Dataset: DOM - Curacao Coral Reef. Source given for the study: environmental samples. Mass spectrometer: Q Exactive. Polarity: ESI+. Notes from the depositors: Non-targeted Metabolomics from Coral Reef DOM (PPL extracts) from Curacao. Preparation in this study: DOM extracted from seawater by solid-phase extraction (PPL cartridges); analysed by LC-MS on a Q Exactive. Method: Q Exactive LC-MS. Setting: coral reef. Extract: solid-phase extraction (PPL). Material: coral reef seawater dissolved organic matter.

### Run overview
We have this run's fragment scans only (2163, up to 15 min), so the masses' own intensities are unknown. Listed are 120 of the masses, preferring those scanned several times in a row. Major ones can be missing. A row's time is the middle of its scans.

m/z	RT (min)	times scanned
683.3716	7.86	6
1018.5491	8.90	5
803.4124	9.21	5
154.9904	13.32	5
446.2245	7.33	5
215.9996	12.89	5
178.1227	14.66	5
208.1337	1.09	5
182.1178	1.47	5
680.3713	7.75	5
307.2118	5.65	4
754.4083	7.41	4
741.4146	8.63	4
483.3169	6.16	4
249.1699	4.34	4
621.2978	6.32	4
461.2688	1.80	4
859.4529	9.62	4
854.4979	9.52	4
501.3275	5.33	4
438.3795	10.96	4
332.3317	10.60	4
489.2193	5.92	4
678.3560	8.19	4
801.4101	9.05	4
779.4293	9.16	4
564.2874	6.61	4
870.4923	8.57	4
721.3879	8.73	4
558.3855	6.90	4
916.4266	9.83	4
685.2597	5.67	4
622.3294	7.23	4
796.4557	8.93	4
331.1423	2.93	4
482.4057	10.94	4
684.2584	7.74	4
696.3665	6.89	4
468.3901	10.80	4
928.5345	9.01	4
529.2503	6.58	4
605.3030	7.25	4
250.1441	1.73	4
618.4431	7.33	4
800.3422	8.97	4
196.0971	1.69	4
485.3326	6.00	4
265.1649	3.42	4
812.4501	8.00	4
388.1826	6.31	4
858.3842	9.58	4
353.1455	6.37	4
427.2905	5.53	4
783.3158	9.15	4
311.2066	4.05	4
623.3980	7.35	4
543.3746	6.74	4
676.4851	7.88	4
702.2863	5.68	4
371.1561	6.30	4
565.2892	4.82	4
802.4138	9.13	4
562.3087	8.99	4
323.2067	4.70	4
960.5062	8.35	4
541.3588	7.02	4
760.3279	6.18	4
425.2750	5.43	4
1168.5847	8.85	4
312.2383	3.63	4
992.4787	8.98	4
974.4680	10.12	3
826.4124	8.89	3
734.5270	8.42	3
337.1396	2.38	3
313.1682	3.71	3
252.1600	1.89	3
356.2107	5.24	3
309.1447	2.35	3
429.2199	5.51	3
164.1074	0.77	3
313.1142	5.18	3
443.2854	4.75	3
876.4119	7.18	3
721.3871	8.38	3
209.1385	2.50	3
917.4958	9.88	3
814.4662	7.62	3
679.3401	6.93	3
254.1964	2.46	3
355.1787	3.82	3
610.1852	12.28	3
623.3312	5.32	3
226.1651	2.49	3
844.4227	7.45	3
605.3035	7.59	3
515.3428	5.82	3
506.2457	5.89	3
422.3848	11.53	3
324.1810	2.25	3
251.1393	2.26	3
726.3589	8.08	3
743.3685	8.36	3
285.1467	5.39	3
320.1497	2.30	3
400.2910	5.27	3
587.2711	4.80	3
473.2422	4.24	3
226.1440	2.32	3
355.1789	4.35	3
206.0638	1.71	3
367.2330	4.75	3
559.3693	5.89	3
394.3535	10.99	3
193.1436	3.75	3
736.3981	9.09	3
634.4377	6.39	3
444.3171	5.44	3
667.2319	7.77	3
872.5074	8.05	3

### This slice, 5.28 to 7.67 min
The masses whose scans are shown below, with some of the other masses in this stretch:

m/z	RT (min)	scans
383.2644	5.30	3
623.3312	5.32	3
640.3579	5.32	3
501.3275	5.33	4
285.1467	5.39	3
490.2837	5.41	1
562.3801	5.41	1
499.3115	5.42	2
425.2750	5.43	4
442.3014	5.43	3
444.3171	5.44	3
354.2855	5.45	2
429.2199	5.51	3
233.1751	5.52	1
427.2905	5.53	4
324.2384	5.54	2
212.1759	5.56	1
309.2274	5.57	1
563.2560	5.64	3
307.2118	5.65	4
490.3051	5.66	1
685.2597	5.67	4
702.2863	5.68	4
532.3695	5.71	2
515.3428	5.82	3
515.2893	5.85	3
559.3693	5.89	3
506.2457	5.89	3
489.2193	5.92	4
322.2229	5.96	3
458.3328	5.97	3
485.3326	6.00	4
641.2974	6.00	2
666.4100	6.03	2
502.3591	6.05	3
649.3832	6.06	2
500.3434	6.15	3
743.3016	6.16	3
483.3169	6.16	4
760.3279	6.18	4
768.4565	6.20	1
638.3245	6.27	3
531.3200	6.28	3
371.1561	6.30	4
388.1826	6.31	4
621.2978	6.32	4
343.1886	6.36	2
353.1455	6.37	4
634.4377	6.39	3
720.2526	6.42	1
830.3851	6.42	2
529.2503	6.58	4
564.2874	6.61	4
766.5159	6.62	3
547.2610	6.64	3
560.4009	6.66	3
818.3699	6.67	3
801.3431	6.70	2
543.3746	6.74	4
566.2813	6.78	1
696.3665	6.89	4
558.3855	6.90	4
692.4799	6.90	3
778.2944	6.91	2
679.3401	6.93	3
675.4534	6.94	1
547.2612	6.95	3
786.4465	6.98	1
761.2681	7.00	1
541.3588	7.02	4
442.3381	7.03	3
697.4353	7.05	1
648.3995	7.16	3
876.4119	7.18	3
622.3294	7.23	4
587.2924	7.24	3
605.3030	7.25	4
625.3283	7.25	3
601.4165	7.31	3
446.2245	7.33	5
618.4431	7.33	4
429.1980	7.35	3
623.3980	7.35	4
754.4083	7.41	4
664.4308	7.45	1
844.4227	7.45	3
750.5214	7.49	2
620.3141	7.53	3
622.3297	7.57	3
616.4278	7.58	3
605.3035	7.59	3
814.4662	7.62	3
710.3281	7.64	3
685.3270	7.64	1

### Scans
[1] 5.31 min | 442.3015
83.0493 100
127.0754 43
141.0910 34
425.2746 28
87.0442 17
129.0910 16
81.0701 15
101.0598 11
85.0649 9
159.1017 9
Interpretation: C20H44NO9+; most likely C20H40O9 as [M+NH4]+. No structure assigned.
Peak assignments: m/z 425.2746 C20H41O9+ (loss of NH3) | m/z 159.1017 C8H15O3+ | m/z 141.0910 C8H13O2+ | m/z 129.0910 C7H13O2+ | m/z 127.0754 C7H11O2+ | m/z 101.0598 C5H9O2+ | m/z 87.0442 C4H7O2+ | m/z 85.0649 C5H9O+ | m/z 83.0493 C5H7O+ | m/z 81.0701 C6H9+

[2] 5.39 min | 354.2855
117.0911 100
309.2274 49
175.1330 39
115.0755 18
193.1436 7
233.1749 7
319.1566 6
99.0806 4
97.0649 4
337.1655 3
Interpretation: C17H40NO6+; most likely C17H36O6 as [M+NH4]+. No structure assigned. Likely class: Organooxygen compounds.
Possible structures for C17H36O6 [M+NH4]+ (probability): CCOCC(C)OCC(C)OCC(C)OCC(C)OCC(C)O (43%) | CCOC(C)COC(C)COC(C)COC(C)COC(C)CO (11%) | CCOCCCOCCCOCCCOCCCOCCCO (in silico) (3%) | other (43%)
Peak assignments: m/z 309.2274 C15H33O6+ (loss of C2H7N) | m/z 193.1436 C9H21O4+ (loss of C8H19NO2) | m/z 175.1330 C9H19O3+ | m/z 117.0911 C6H13O2+ | m/z 115.0755 C6H11O2+ | m/z 99.0806 C6H11O+

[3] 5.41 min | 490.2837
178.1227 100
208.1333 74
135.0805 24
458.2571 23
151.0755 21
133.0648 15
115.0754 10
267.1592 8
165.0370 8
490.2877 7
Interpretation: Tentative composition C24H44NO7S+.
Peak assignments: m/z 490.2877 C24H44NO7S+ precursor | m/z 458.2571 C23H40NO6S+ (loss of CH4O) | m/z 267.1592 C15H23O4+ | m/z 208.1333 C12H18NO2+ | m/z 178.1227 C11H16NO+ | m/z 165.0370 C9H9OS+ | m/z 151.0755 C9H11O2+ | m/z 135.0805 C9H11O+ | m/z 133.0648 C9H9O+ | m/z 115.0754 C6H11O2+

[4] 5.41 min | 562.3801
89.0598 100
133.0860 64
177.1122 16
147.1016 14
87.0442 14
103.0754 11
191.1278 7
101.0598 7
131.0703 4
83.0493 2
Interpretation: C25H56NO12+; most likely C25H52O12 as [M+NH4]+. No structure assigned. Likely class: Organooxygen compounds.
Possible structures for C25H52O12 [M+NH4]+ (probability): CC(C)OCCOCCOCCOCCOCCOCCOCCOCCOCCOCCOCCO (6%) | CCOCCOCCOCCOCCOCCOCCOCCOCCOCCOCCOCCOC (5%) | CC(COCCOCCOCCOCCOCCO)OCC(C)OCC(C)OCCOCCOCCO (in silico) (4%) | other (85%)
Peak assignments: m/z 191.1278 C9H19O4+ | m/z 177.1122 C8H17O4+ | m/z 147.1016 C7H15O3+ | m/z 133.0860 C6H13O3+ | m/z 103.0754 C5H11O2+ | m/z 101.0598 C5H9O2+ | m/z 89.0598 C4H9O2+ | m/z 87.0442 C4H7O2+

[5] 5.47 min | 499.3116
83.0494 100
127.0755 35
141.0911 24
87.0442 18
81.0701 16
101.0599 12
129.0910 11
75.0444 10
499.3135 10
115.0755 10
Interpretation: Formula C23H46O11 ([M+H]+), rings plus double bonds: 1. No structure assigned.
Peak assignments: m/z 499.3135 C23H47O11+ precursor | m/z 141.0911 C8H13O2+ | m/z 129.0910 C7H13O2+ | m/z 127.0755 C7H11O2+ | m/z 115.0755 C6H11O2+ | m/z 101.0599 C5H9O2+ | m/z 87.0442 C4H7O2+ | m/z 83.0494 C5H7O+ | m/z 81.0701 C6H9+ | m/z 75.0444 C3H7O2+

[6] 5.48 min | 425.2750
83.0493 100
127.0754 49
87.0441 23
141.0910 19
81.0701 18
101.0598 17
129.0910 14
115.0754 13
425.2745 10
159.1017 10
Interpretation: Appears at about the same time as scan 1, and together they fit one molecule, C20H40O9, as [M+NH4]+ there and [M+H]+ here. The ion is then C20H41O9+.
Peak assignments: m/z 425.2745 C20H41O9+ precursor | m/z 159.1017 C8H15O3+ | m/z 141.0910 C8H13O2+ | m/z 129.0910 C7H13O2+ | m/z 127.0754 C7H11O2+ | m/z 115.0754 C6H11O2+ | m/z 101.0598 C5H9O2+ | m/z 87.0441 C4H7O2+ | m/z 83.0493 C5H7O+ | m/z 81.0701 C6H9+

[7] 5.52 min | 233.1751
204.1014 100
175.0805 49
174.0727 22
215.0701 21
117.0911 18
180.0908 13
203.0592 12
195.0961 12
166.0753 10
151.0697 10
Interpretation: Tentative composition C12H25O4+. This ion alone may not settle the call.

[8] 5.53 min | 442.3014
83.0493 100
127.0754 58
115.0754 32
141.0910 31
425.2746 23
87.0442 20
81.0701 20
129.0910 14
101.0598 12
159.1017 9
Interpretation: C20H44NO9+; most likely C20H40O9 as [M+NH4]+. No structure assigned.
Peak assignments: m/z 425.2746 C20H41O9+ (loss of NH3) | m/z 159.1017 C8H15O3+ | m/z 141.0910 C8H13O2+ | m/z 129.0910 C7H13O2+ | m/z 127.0754 C7H11O2+ | m/z 115.0754 C6H11O2+ | m/z 101.0598 C5H9O2+ | m/z 87.0442 C4H7O2+ | m/z 83.0493 C5H7O+ | m/z 81.0701 C6H9+

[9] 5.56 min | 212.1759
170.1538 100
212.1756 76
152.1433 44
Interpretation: C11H22N3O+; most likely C11H21N3O as [M+H]+. No structure assigned.
Peak assignments: m/z 212.1756 C11H22N3O+ precursor | m/z 170.1538 C10H20NO+ (loss of CH2N2) | m/z 152.1433 C10H18N+ (loss of CH4N2O)

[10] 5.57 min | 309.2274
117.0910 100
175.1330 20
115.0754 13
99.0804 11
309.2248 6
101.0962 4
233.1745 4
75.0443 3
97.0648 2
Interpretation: The ion is C15H33O6+. Likely class: Organooxygen compounds.
Peak assignments: m/z 309.2248 C15H33O6+ precursor | m/z 175.1330 C9H19O3+ (loss of C6H14O3) | m/z 117.0910 C6H13O2+ (loss of C9H20O4) | m/z 115.0754 C6H11O2+ | m/z 101.0962 C6H13O+ | m/z 99.0804 C6H11O+

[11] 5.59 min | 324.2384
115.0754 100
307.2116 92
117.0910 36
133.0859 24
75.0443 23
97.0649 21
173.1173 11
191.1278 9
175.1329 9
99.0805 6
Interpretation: C15H34NO6+; most likely C15H30O6 as [M+NH4]+. No structure assigned.
Peak assignments: m/z 307.2116 C15H31O6+ (loss of NH3) | m/z 191.1278 C9H19O4+ (loss of C6H15NO2) | m/z 175.1329 C9H19O3+ (loss of C6H15NO3) | m/z 173.1173 C9H17O3+ | m/z 133.0859 C6H13O3+ (loss of C9H21NO3) | m/z 117.0910 C6H13O2+ | m/z 115.0754 C6H11O2+ | m/z 99.0805 C6H11O+ | m/z 97.0649 C6H9O+ | m/z 75.0443 C3H7O2+

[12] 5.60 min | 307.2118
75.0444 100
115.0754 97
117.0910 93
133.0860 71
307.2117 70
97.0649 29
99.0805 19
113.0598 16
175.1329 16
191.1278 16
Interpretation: The ion is C15H31O6+.
Peak assignments: m/z 307.2117 C15H31O6+ precursor | m/z 191.1278 C9H19O4+ (loss of C6H12O2) | m/z 175.1329 C9H19O3+ (loss of C6H12O3) | m/z 133.0860 C6H13O3+ (loss of C9H18O3) | m/z 117.0910 C6H13O2+ (loss of C9H18O4) | m/z 115.0754 C6H11O2+ (loss of C9H20O4) | m/z 113.0598 C6H9O2+ | m/z 99.0805 C6H11O+ | m/z 97.0649 C6H9O+ | m/z 75.0444 C3H7O2+

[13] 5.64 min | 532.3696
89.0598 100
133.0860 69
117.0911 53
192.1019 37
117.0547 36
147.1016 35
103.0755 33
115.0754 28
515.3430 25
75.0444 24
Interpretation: The ion is C24H54NO11+.
Peak assignments: m/z 515.3430 C24H51O11+ (loss of NH3) | m/z 192.1019 C11H14NO2+ | m/z 147.1016 C7H15O3+ | m/z 133.0860 C6H13O3+ | m/z 117.0911 C6H13O2+ | m/z 117.0547 C5H9O3+ | m/z 115.0754 C6H11O2+ | m/z 103.0755 C5H11O2+ | m/z 89.0598 C4H9O2+ | m/z 75.0444 C3H7O2+

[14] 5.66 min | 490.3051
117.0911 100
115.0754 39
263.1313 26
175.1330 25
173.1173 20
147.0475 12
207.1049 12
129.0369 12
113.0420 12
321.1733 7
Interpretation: Fragments with one fitting formula: 173.1173 C9H17O3+, 117.0911 C6H13O2+, 115.0754 C6H11O2+.

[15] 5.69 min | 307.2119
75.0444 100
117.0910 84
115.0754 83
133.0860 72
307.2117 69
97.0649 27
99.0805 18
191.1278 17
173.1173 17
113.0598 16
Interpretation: The ion is C15H31O6+.
Peak assignments: m/z 307.2117 C15H31O6+ precursor | m/z 191.1278 C9H19O4+ (loss of C6H12O2) | m/z 173.1173 C9H17O3+ (loss of C6H14O3) | m/z 133.0860 C6H13O3+ (loss of C9H18O3) | m/z 117.0910 C6H13O2+ (loss of C9H18O4) | m/z 115.0754 C6H11O2+ (loss of C9H20O4) | m/z 113.0598 C6H9O2+ | m/z 99.0805 C6H11O+ | m/z 97.0649 C6H9O+ | m/z 75.0444 C3H7O2+

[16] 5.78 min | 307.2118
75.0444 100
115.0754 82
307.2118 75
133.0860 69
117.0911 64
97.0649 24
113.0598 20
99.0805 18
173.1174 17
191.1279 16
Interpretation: The ion is C15H31O6+.
Peak assignments: m/z 307.2118 C15H31O6+ precursor | m/z 191.1279 C9H19O4+ (loss of C6H12O2) | m/z 173.1174 C9H17O3+ (loss of C6H14O3) | m/z 133.0860 C6H13O3+ (loss of C9H18O3) | m/z 117.0911 C6H13O2+ (loss of C9H18O4) | m/z 115.0754 C6H11O2+ (loss of C9H20O4) | m/z 113.0598 C6H9O2+ | m/z 99.0805 C6H11O+ | m/z 97.0649 C6H9O+ | m/z 75.0444 C3H7O2+

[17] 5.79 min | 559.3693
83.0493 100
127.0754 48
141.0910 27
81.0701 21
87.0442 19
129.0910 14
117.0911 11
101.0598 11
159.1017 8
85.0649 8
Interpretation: The ion is C26H55O12+. This ion alone may not settle the call.
Peak assignments: m/z 159.1017 C8H15O3+ | m/z 141.0910 C8H13O2+ | m/z 129.0910 C7H13O2+ | m/z 127.0754 C7H11O2+ | m/z 117.0911 C6H13O2+ | m/z 101.0598 C5H9O2+ | m/z 87.0442 C4H7O2+ | m/z 85.0649 C5H9O+ | m/z 83.0493 C5H7O+ | m/z 81.0701 C6H9+

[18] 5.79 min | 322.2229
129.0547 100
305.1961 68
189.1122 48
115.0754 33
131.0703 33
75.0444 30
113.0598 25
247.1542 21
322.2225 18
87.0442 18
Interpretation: C15H32NO6+; most likely C15H28O6 as [M+NH4]+. No structure assigned.
Peak assignments: m/z 322.2225 C15H32NO6+ precursor | m/z 305.1961 C15H29O6+ (loss of NH3) | m/z 247.1542 C12H23O5+ (loss of C3H9NO) | m/z 189.1122 C9H17O4+ (loss of C6H15NO2) | m/z 131.0703 C6H11O3+ (loss of C9H21NO3) | m/z 129.0547 C6H9O3+ | m/z 115.0754 C6H11O2+ | m/z 113.0598 C6H9O2+ | m/z 87.0442 C4H7O2+ | m/z 75.0444 C3H7O2+

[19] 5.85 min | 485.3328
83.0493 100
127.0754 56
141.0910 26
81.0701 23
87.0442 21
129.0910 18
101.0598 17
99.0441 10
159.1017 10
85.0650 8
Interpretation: C23H49O10+; most likely C23H48O10 as [M+H]+. No structure assigned. Likely class: Organooxygen compounds.
Peak assignments: m/z 159.1017 C8H15O3+ | m/z 141.0910 C8H13O2+ | m/z 129.0910 C7H13O2+ | m/z 127.0754 C7H11O2+ | m/z 101.0598 C5H9O2+ | m/z 99.0441 C5H7O2+ | m/z 87.0442 C4H7O2+ | m/z 85.0650 C5H9O+ | m/z 83.0493 C5H7O+ | m/z 81.0701 C6H9+

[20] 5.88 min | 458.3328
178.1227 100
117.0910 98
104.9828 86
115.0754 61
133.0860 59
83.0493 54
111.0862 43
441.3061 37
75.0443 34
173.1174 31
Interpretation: The ion is C21H48NO9+.
Peak assignments: m/z 441.3061 C21H45O9+ (loss of NH3) | m/z 178.1227 C11H16NO+ | m/z 173.1174 C9H17O3+ | m/z 133.0860 C6H13O3+ | m/z 117.0910 C6H13O2+ | m/z 115.0754 C6H11O2+ | m/z 104.9828 C2HO5+ | m/z 83.0493 C5H7O+ | m/z 75.0443 C3H7O2+

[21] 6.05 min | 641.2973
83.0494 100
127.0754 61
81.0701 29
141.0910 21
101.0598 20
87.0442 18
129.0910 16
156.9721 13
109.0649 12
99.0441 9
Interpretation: Formula candidates: C35H45O11+ 0.71. If right, neutral C35H44O11, [M+H]+. Assuming C35H45O11+: peaks explained: 141.0910 C8H13O2+, 129.0910 C7H13O2+, 127.0754 C7H11O2+, 109.0649 C7H9O+, 101.0598 C5H9O2+, 99.0441 C5H7O2+, 87.0442 C4H7O2+, 83.0494 C5H7O+, 81.0701 C6H9+.

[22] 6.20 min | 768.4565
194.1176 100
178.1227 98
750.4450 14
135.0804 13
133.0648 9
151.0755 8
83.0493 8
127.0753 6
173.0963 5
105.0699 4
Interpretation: Mass differences fit H2O to 750.4450. Fragments with one fitting formula: 135.0804 C9H11O+, 127.0753 C7H11O2+, 83.0493 C5H7O+.

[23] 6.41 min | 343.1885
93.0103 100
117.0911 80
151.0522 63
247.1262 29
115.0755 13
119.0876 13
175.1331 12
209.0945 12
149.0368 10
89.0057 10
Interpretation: C15H32ClO6+; most likely C15H31ClO6 as [M+H]+. No structure assigned.
Possible structures for C15H31ClO6 [M+H]+ (probability): CC(CO)OCC(C)OCC(C)OCC(C)OCC(O)CCl (in silico) (5%) | CC(O)COC(C)COC(C)COC(C)COCC(O)CCl (in silico) (5%) | other (90%)
Peak assignments: m/z 209.0945 C9H18ClO3+ (loss of C6H14O3) | m/z 175.1331 C9H19O3+ (loss of C6H13ClO3) | m/z 151.0522 C6H12ClO2+ (loss of C9H20O4) | m/z 149.0368 C6H10ClO2+ | m/z 117.0911 C6H13O2+ | m/z 115.0755 C6H11O2+ | m/z 93.0103 C3H6ClO+

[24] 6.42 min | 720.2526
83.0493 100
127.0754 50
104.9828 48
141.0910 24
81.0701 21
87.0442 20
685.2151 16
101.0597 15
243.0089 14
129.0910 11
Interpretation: Mass differences fit H2O + NH3 to 685.2151. Formula candidates: C38H39N3NaO10+ 0.83. If right, neutral C38H39N3O10, [M+Na]+. Assuming C38H39N3NaO10+: assigned ions: 243.0089 C4H7N2O10+, 141.0910 C8H13O2+, 129.0910 C7H13O2+, 127.0754 C7H11O2+, 104.9828 C2HO5+, 101.0597 C5H9O2+, 87.0442 C4H7O2+, 83.0493 C5H7O+, 81.0701 C6H9+.

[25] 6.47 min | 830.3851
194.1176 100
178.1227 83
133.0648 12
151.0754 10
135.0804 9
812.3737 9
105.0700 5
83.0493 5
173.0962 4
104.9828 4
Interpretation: Fragments with one fitting formula: 135.0804 C9H11O+, 105.0700 C8H9+.

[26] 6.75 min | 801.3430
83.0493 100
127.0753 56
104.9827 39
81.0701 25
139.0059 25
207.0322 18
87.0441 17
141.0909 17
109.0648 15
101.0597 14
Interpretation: Fragments with one fitting formula: 141.0909 C8H13O2+, 127.0753 C7H11O2+, 109.0648 C7H9O+, 101.0597 C5H9O2+, 87.0441 C4H7O2+, 83.0493 C5H7O+, 81.0701 C6H9+.

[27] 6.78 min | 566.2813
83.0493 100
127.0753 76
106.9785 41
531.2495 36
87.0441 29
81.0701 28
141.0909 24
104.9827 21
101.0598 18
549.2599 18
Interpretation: Fragments with one fitting formula: 141.0909 C8H13O2+, 127.0753 C7H11O2+, 101.0598 C5H9O2+, 87.0441 C4H7O2+, 83.0493 C5H7O+, 81.0701 C6H9+.

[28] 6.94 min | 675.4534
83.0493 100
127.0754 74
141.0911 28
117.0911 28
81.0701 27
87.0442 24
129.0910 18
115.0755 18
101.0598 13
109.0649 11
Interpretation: Fragments with one fitting formula: 141.0911 C8H13O2+, 129.0910 C7H13O2+, 127.0754 C7H11O2+, 117.0911 C6H13O2+, 115.0755 C6H11O2+, 109.0649 C7H9O+, 101.0598 C5H9O2+, 87.0442 C4H7O2+, 83.0493 C5H7O+, 81.0701 C6H9+. Formula candidates: C32H67O14+ 0.40; C43H64O4P+ 0.11.

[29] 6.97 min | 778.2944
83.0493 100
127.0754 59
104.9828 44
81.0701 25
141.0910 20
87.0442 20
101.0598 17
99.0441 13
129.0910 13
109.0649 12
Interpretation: Fragments with one fitting formula: 141.0910 C8H13O2+, 129.0910 C7H13O2+, 127.0754 C7H11O2+, 109.0649 C7H9O+, 101.0598 C5H9O2+, 99.0441 C5H7O2+, 87.0442 C4H7O2+, 83.0493 C5H7O+, 81.0701 C6H9+.

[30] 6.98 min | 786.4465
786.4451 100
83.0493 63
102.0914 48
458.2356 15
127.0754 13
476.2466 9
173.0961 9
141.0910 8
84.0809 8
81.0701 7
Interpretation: Fragments with one fitting formula: 141.0910 C8H13O2+, 127.0754 C7H11O2+, 102.0914 C5H12NO+, 84.0809 C5H10N+, 83.0493 C5H7O+, 81.0701 C6H9+.

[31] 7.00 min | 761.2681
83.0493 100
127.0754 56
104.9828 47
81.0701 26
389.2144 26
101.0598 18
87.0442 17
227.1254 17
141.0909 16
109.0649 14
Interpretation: Fragments with one fitting formula: 141.0909 C8H13O2+, 127.0754 C7H11O2+, 109.0649 C7H9O+, 101.0598 C5H9O2+, 87.0442 C4H7O2+, 83.0493 C5H7O+, 81.0701 C6H9+.

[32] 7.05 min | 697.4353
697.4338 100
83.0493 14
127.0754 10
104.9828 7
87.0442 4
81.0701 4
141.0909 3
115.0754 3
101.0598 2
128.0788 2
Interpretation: Fragments with one fitting formula: 141.0909 C8H13O2+, 127.0754 C7H11O2+, 115.0754 C6H11O2+, 101.0598 C5H9O2+, 87.0442 C4H7O2+, 83.0493 C5H7O+, 81.0701 C6H9+.

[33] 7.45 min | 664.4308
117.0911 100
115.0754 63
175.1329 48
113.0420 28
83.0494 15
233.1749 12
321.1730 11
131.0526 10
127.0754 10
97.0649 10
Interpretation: Fragments with one fitting formula: 127.0754 C7H11O2+, 117.0911 C6H13O2+, 115.0754 C6H11O2+, 97.0649 C6H9O+, 83.0494 C5H7O+.

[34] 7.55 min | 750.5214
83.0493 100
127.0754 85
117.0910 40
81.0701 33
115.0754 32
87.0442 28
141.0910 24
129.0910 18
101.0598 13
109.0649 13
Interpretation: Fragments with one fitting formula: 141.0910 C8H13O2+, 129.0910 C7H13O2+, 127.0754 C7H11O2+, 117.0910 C6H13O2+, 115.0754 C6H11O2+, 109.0649 C7H9O+, 101.0598 C5H9O2+, 87.0442 C4H7O2+, 83.0493 C5H7O+, 81.0701 C6H9+. Formula candidates: C48H68N3O4+ 0.48.

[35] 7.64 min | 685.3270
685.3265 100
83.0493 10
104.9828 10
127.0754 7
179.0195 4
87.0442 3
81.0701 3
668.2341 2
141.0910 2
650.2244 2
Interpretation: Fragments with one fitting formula: 141.0910 C8H13O2+, 127.0754 C7H11O2+, 87.0442 C4H7O2+, 83.0493 C5H7O+, 81.0701 C6H9+. Formula candidates: C39H49N4O3S2+ 0.10.

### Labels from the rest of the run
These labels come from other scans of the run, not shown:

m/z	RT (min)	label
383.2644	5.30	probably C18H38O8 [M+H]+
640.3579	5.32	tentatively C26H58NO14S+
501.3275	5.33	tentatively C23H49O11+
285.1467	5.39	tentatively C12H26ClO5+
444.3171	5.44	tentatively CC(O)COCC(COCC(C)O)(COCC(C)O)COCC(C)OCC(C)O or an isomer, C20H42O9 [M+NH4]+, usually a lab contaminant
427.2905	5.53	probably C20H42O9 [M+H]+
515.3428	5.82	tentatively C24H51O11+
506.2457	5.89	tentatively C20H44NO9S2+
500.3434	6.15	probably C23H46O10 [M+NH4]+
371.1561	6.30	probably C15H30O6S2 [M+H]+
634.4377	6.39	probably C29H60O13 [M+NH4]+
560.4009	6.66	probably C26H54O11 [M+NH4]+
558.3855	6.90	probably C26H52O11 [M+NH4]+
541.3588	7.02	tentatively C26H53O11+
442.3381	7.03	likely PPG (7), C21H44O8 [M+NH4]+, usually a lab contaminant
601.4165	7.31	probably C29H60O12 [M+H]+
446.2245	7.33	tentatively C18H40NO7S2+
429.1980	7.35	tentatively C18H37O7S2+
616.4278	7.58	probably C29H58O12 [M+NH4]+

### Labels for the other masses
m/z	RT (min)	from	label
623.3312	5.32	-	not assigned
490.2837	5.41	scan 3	tentatively C24H44NO7S+
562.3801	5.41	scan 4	probably C25H52O12 [M+NH4]+, in a PEG-type series, so probably a contaminant
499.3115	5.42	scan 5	probably C23H46O11 [M+H]+
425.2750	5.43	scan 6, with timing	probably [M+H]+ of the molecule that gives 442.3014 (C20H40O9)
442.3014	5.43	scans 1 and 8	probably C20H40O9 [M+NH4]+
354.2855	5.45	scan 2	probably C17H36O6 [M+NH4]+
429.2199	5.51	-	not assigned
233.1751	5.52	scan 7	tentatively C12H25O4+
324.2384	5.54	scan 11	probably C15H30O6 [M+NH4]+
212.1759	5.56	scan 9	probably C11H21N3O [M+H]+
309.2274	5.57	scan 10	C15H33O6+
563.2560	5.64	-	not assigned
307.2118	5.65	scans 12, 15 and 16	C15H31O6+
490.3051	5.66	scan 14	not assigned
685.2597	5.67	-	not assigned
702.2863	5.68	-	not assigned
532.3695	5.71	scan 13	C24H54NO11+, in a PEG-type series, so probably a contaminant
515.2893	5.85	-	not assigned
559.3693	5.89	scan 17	probably C26H55O12+
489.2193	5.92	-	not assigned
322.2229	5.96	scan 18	probably C15H28O6 [M+NH4]+
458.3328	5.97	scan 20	C21H48NO9+
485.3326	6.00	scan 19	probably C23H48O10 [M+H]+
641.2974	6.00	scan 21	not assigned
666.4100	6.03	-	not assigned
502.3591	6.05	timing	probably [M+NH4]+ of the molecule that gives 485.3326 (C23H48O10)
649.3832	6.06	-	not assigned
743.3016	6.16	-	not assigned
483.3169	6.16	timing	probably [M+H]+ of the molecule that gives 500.3434 (C23H46O10)
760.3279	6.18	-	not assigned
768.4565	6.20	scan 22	not assigned
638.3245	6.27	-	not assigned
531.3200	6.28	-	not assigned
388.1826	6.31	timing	probably [M+NH4]+ of the molecule that gives 371.1561 (C15H30O6S2)
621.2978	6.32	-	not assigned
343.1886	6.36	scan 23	probably C15H31ClO6 [M+H]+
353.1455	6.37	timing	probably [M+H-H2O]+ of the molecule that gives 371.1561 (C15H30O6S2)
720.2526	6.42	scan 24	not assigned
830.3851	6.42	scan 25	not assigned
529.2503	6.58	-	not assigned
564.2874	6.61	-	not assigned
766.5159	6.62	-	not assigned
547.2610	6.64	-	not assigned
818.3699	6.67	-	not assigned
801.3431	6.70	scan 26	not assigned
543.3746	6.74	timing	probably [M+H]+ of the molecule that gives 560.4009 (C26H54O11)
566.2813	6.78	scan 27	not assigned
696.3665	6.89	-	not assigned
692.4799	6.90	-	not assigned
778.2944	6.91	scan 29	not assigned
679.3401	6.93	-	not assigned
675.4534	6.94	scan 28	not assigned
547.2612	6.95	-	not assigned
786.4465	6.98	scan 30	not assigned
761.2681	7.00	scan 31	not assigned
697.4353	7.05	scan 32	not assigned
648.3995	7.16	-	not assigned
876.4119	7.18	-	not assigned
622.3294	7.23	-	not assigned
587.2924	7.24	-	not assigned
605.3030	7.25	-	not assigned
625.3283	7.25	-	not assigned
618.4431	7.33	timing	probably [M+NH4]+ of the molecule that gives 601.4165 (C29H60O12)
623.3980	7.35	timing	probably [M+Na]+ of the molecule that gives 601.4165 (C29H60O12)
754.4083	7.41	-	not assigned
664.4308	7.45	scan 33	not assigned
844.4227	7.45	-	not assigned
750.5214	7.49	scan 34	not assigned
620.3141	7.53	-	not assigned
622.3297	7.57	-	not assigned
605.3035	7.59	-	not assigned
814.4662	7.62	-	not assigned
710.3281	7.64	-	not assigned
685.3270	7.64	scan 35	not assigned

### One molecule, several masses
- At 5.43 min, 2 masses probably come from one molecule, C20H40O9: 442.3014 [M+NH4]+ and 425.2750 [M+H]+.
- At 6.00 min, 2 masses probably come from one molecule, C23H48O10: 485.3326 [M+H]+ and 502.3591 [M+NH4]+.
- At 6.15 min, 2 masses probably come from one molecule, C23H46O10: 500.3434 [M+NH4]+ and 483.3169 [M+H]+.
- At 6.30 min, 3 masses probably come from one molecule, C15H30O6S2: 371.1561 [M+H]+, 388.1826 [M+NH4]+ and 353.1455 [M+H-H2O]+.
- At 6.66 min, 2 masses probably come from one molecule, C26H54O11: 560.4009 [M+NH4]+ and 543.3746 [M+H]+.
- At 7.31 min, 3 masses probably come from one molecule, C29H60O12: 601.4165 [M+H]+, 623.3980 [M+Na]+ and 618.4431 [M+NH4]+.